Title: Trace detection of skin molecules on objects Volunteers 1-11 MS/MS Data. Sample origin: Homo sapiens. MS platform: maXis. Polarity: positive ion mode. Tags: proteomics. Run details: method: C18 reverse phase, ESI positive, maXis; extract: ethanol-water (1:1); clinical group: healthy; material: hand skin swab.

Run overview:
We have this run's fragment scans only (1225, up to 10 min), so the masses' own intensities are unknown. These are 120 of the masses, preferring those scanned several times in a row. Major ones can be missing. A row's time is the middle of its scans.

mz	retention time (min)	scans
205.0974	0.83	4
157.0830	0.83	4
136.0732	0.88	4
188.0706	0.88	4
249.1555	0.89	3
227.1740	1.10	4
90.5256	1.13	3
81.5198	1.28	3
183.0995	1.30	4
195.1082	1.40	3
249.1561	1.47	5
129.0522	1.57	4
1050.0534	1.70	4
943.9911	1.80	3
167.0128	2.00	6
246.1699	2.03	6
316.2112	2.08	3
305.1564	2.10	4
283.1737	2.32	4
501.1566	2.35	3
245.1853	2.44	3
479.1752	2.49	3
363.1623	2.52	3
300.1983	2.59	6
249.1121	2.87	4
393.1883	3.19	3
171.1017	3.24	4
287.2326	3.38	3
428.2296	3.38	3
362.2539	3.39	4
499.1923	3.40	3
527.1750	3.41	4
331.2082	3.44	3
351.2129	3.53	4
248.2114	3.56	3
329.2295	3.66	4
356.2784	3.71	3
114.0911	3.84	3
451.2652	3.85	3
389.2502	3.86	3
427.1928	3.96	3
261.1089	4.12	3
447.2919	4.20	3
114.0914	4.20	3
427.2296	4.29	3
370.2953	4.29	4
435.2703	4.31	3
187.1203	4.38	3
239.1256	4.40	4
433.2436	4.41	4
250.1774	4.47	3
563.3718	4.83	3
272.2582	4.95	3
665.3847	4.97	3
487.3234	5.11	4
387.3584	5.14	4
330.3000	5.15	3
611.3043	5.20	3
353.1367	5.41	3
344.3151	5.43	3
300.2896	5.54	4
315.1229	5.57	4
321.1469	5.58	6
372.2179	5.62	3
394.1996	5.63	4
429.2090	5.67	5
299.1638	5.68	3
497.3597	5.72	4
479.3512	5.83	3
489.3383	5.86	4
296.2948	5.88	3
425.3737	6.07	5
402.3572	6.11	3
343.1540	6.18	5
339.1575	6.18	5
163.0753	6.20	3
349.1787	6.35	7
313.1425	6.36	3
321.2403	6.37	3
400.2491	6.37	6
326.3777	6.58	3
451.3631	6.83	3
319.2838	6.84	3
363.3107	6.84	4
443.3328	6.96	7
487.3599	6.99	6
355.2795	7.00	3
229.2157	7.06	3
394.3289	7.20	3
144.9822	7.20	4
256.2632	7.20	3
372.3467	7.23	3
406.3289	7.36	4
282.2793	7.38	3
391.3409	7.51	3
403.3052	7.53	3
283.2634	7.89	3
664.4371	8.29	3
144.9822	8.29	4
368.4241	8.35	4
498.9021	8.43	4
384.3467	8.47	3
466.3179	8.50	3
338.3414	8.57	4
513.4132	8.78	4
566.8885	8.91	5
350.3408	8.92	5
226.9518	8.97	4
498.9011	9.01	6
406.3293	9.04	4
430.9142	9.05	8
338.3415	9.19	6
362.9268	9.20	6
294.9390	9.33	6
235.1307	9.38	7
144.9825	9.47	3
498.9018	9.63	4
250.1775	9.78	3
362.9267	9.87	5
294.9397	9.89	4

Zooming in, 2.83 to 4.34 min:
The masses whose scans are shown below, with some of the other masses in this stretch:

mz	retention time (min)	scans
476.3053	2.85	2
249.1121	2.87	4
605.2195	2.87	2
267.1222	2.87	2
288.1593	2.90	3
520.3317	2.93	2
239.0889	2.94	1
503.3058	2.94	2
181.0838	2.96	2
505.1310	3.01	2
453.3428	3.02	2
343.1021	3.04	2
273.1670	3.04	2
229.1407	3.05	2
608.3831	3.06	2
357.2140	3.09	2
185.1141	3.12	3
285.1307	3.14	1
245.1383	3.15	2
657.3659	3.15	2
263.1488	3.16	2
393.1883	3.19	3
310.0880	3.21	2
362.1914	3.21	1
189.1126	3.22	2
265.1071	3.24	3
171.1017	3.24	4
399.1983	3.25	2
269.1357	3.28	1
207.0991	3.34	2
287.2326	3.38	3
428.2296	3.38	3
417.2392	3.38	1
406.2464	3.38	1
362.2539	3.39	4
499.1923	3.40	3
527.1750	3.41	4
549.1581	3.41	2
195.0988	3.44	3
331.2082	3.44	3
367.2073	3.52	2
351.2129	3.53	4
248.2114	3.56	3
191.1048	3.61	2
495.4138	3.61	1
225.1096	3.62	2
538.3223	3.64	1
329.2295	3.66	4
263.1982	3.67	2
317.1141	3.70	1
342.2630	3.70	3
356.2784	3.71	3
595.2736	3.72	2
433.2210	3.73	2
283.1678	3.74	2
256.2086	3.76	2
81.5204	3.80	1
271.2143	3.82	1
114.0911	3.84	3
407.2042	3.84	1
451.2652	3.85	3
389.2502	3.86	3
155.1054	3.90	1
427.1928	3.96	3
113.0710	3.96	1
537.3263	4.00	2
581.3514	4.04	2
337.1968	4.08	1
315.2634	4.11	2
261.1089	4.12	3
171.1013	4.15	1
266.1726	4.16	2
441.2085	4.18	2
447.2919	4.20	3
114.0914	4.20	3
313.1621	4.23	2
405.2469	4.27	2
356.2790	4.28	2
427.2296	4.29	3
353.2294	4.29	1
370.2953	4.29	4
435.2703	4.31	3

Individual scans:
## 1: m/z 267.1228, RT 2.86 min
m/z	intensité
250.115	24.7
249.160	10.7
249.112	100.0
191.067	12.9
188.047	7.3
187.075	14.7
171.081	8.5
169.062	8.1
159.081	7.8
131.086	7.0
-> Tentative composition C12H20NaO5+.

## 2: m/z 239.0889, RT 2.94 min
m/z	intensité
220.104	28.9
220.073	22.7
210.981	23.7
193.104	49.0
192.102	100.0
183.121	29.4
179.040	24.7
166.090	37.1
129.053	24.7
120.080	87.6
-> By mass alone: 120.080 C8H10N+. Possible markers: 120.080 (phenylalanine immonium).

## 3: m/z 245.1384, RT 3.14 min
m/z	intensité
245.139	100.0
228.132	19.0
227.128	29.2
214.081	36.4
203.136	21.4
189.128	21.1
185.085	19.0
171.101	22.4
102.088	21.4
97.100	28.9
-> Tentative composition C12H21O5+. A better scan would help confirm this. Much of the strong signal is not assigned to this ion.

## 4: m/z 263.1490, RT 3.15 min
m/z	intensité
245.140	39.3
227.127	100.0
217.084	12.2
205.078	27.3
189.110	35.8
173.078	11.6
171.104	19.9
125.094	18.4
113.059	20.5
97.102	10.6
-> Tentative composition C12H23O6+. This spectrum alone may not be enough to confirm it.

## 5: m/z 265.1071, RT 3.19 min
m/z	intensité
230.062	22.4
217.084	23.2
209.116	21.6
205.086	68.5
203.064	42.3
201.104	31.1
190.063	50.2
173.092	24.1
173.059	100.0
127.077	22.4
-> Tentative composition C12H18NaO5+.

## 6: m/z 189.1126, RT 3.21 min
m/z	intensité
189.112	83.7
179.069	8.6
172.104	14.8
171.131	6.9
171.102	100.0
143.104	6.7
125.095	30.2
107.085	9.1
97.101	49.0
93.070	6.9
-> [M+H]+ of C9H16O4; best candidate, uncertain: Azelaic acid, O=C(O)CCCCCCCC(=O)O.
Annotated peaks: 93.070 = C7H9+; 97.101 = C7H13+; 107.085 = C8H11+; 125.095 = C8H13O+; 171.102 = C9H15O3+; 189.112 = C9H17O4+ precursor
Structure candidates for C9H16O4 [M+H]+, most likely first: Azelaic acid, O=C(O)CCCCCCCC(=O)O: 0.65; other: 0.35

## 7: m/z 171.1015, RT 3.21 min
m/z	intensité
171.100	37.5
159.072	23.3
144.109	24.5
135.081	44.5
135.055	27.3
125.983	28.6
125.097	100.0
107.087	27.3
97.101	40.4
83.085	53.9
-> Precursor loses C2H2O3 to 97.101. By mass alone: 97.101 C7H13+, 83.085 C6H11+.

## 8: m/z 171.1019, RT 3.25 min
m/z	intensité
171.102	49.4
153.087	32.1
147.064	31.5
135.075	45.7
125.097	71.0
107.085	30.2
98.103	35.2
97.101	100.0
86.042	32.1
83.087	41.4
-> Tentative composition C9H15O3+.

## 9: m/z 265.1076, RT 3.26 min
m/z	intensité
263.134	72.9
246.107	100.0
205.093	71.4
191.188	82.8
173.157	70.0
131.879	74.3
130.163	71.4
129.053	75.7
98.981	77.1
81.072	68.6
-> Tentative composition C14H17O5+. A better scan would help confirm this. Much of the strong signal is not assigned to this ion.

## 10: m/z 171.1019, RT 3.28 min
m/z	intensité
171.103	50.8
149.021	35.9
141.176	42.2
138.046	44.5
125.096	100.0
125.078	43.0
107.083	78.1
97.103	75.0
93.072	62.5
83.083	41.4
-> Precursor loses CH2O2 to 125.096.

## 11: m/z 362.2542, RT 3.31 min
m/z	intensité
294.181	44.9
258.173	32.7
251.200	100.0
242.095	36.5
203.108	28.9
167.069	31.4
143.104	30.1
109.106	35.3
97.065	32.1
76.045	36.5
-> By mass alone: 97.065 C6H9O+.

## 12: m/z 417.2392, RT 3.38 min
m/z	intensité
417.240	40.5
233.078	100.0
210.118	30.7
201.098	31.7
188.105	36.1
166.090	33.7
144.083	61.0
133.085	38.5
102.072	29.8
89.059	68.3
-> By mass alone: 89.059 C4H9O2+. Possible markers: 89.059 (polyethylene glycol unit).

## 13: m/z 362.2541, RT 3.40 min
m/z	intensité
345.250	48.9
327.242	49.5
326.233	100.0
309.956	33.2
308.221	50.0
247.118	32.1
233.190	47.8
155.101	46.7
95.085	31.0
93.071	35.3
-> Candidate ion formulas, none certain: C18H36NO6+, score 0.67. The first would be C18H35NO6 as [M+H]+. Assuming C18H36NO6+: fragment formulas: 326.233 C18H32NO4+, 308.221 C18H30NO3+, 247.118 C11H19O6+, 233.190 C16H25O+, 95.085 C7H11+, 93.071 C7H9+.

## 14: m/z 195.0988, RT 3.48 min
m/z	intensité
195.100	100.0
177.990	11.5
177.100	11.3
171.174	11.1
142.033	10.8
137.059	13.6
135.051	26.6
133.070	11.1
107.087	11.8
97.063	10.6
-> No confident match or formula.

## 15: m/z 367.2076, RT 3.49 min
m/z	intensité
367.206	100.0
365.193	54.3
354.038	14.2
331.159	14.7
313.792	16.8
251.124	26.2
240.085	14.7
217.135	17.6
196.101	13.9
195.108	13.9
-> Unknown.

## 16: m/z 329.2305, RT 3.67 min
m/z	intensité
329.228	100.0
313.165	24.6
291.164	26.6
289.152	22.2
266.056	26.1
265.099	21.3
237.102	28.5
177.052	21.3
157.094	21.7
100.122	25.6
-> Unassigned.

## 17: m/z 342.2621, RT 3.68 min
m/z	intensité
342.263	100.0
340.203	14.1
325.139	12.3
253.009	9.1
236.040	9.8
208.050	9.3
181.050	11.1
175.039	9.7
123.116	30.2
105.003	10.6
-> By mass alone: 123.116 C9H15+.

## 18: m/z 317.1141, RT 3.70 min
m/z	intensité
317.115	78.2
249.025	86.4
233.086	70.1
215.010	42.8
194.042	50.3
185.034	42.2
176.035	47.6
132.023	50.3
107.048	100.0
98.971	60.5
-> No confident match or formula.

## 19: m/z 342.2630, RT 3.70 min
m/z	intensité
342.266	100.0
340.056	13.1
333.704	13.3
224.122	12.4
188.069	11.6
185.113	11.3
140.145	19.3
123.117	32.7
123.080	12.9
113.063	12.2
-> By mass alone: 123.117 C9H15+.

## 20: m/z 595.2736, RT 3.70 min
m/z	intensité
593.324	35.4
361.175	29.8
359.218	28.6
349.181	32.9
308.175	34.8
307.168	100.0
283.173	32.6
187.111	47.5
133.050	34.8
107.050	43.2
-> By mass alone: 107.050 C7H7O+.

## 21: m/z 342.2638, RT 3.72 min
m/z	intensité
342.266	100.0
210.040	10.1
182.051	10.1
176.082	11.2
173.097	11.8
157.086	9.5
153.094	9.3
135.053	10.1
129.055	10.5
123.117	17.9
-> By mass alone: 129.055 C6H9O3+, 123.117 C9H15+.

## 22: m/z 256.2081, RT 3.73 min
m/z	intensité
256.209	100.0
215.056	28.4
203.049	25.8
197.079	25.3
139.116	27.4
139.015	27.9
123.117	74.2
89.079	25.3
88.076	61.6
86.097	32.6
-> By mass alone: 123.117 C9H15+, 86.097 C5H12N+. Possible markers: 86.097 (leucine or isoleucine immonium).

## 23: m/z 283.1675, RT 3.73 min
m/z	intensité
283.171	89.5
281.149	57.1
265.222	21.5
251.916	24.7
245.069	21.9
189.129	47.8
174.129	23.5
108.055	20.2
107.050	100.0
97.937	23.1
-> By mass alone: 107.050 C7H7O+.

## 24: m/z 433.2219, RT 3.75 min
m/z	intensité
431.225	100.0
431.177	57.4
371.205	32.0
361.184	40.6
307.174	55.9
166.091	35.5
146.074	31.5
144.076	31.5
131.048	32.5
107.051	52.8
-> By mass alone: 144.076 C5H10N3O2+.

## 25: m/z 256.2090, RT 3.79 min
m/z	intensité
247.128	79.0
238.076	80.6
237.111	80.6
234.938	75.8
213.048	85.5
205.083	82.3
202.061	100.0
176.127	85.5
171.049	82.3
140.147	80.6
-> Unknown.

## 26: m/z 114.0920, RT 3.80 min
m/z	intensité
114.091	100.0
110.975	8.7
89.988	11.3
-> Tentative composition C6H12NO+. A better scan would help confirm this.

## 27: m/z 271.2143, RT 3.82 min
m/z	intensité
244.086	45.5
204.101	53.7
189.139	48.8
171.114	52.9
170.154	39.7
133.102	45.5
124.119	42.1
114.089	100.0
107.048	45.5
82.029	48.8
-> By mass alone: 133.102 C10H13+, 82.029 C4H4NO+.

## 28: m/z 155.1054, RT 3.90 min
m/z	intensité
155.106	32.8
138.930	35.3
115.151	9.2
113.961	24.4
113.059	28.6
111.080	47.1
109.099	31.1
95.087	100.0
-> C7H16NaO2+; most likely C7H16O2 as [M+Na]+. No structure assigned.

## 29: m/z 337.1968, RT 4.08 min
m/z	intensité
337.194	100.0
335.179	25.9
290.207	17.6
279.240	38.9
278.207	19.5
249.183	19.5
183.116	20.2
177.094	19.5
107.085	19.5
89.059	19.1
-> By mass alone: 107.085 C8H11+, 89.059 C4H9O2+. Possible markers: 89.059 (polyethylene glycol unit).

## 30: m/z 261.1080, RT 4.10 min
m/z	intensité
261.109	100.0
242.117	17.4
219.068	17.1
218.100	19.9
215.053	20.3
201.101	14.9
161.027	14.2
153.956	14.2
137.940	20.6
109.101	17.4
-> Precursor loses HNCO to 218.100. By mass alone: 109.101 C8H13+.

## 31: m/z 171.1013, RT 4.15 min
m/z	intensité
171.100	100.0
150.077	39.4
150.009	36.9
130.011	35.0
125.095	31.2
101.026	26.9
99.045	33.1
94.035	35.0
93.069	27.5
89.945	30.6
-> Precursor loses CH2O2 to 125.095. By mass alone: 99.045 C5H7O2+.

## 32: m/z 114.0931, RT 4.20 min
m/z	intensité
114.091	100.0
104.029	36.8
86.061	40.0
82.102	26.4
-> Tentative composition C6H12NO+. A better scan would help confirm this.

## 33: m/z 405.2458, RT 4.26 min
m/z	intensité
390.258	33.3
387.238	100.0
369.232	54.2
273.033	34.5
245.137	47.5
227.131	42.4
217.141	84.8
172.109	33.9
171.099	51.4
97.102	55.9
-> Tentative composition C21H35F2O5+. A better scan would help confirm this. Much of the strong signal is not assigned to this ion.

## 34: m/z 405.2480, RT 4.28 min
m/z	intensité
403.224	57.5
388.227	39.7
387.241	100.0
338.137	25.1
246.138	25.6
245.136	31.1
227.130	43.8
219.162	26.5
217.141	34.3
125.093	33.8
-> Tentative composition C21H35F2O5+. A better scan would help confirm this. Much of the strong signal is not assigned to this ion.

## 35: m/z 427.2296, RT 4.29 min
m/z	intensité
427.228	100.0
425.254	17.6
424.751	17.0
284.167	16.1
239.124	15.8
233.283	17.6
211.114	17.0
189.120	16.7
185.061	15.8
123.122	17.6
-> Tentative composition C21H34F2NaO5+. This ion alone may not settle the call.

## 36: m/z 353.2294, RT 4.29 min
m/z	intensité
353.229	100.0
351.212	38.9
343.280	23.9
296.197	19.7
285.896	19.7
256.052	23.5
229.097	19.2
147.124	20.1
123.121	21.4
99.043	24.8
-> By mass alone: 147.124 C5H15N4O+.

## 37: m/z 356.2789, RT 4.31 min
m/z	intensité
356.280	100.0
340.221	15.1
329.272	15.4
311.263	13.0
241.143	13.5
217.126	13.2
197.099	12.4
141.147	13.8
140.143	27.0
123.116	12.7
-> By mass alone: 140.143 C9H18N+, 123.116 C9H15+.

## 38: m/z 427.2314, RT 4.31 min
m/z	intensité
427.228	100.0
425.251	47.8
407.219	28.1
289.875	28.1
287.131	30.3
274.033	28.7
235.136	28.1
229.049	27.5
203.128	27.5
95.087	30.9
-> Tentative composition C21H34F2NaO5+. This ion alone may not settle the call. Much of the strong signal is not assigned to this ion.

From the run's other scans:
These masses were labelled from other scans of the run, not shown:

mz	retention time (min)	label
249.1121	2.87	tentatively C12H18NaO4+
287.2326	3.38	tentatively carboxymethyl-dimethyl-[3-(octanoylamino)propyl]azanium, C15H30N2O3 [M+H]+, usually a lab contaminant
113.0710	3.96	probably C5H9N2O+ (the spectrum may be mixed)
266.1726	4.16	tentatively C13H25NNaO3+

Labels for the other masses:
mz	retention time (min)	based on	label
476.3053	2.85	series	probably a PEG-type polymer or detergent, in a series with steps of C2H4O
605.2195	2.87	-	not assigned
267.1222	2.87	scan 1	tentatively C12H20NaO5+
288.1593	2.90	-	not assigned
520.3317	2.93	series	probably a PEG-type polymer or detergent, in a series with steps of C2H4O
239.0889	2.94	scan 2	not assigned
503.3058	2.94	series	probably a PEG-type polymer or detergent, in a series with steps of C2H4O
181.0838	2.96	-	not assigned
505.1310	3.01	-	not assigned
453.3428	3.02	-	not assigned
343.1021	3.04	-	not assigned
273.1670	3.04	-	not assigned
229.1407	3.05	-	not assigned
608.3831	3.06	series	probably a PEG-type polymer or detergent, in a series with steps of C2H4O
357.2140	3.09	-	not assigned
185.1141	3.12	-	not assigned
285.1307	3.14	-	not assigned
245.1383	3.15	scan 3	tentatively C12H21O5+ (the spectrum may be mixed)
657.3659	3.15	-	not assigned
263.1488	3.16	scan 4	tentatively C12H23O6+
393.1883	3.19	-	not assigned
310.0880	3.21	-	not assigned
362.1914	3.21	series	probably a PEG-type polymer or detergent, in a series with steps of C2H4O
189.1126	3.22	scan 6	tentatively Azelaic acid, C9H16O4 [M+H]+
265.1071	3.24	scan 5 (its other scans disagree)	tentatively C12H18NaO5+
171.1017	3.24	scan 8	tentatively C9H15O3+
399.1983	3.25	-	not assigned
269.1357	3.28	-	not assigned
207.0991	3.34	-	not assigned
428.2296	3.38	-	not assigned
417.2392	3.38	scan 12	not assigned
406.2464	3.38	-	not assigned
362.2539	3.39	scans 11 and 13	not assigned
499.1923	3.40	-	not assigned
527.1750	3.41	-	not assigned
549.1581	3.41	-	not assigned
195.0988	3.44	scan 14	not assigned
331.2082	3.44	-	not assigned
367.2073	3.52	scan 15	not assigned
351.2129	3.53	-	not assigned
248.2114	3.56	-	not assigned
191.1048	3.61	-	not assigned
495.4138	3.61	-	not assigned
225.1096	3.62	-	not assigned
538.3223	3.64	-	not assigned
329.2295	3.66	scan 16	not assigned
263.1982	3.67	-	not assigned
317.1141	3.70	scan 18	not assigned
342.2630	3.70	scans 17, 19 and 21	not assigned
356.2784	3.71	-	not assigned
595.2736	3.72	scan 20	not assigned
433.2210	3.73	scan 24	not assigned
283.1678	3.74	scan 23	not assigned
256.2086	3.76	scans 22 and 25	not assigned
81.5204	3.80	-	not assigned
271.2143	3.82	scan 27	not assigned
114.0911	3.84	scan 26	tentatively C6H12NO+
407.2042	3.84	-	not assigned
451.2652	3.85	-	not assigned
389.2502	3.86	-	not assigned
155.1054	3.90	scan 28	probably C7H16O2 [M+Na]+
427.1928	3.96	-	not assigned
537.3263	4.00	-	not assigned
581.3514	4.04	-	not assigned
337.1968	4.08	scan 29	not assigned
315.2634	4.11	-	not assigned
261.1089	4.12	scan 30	not assigned
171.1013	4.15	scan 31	not assigned
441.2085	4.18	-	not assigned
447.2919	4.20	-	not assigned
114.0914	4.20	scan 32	tentatively C6H12NO+
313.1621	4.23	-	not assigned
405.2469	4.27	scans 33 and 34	tentatively C21H35F2O5+ (the spectrum may be mixed)
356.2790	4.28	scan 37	not assigned
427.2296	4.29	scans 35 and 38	tentatively C21H34F2NaO5+
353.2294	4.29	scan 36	not assigned
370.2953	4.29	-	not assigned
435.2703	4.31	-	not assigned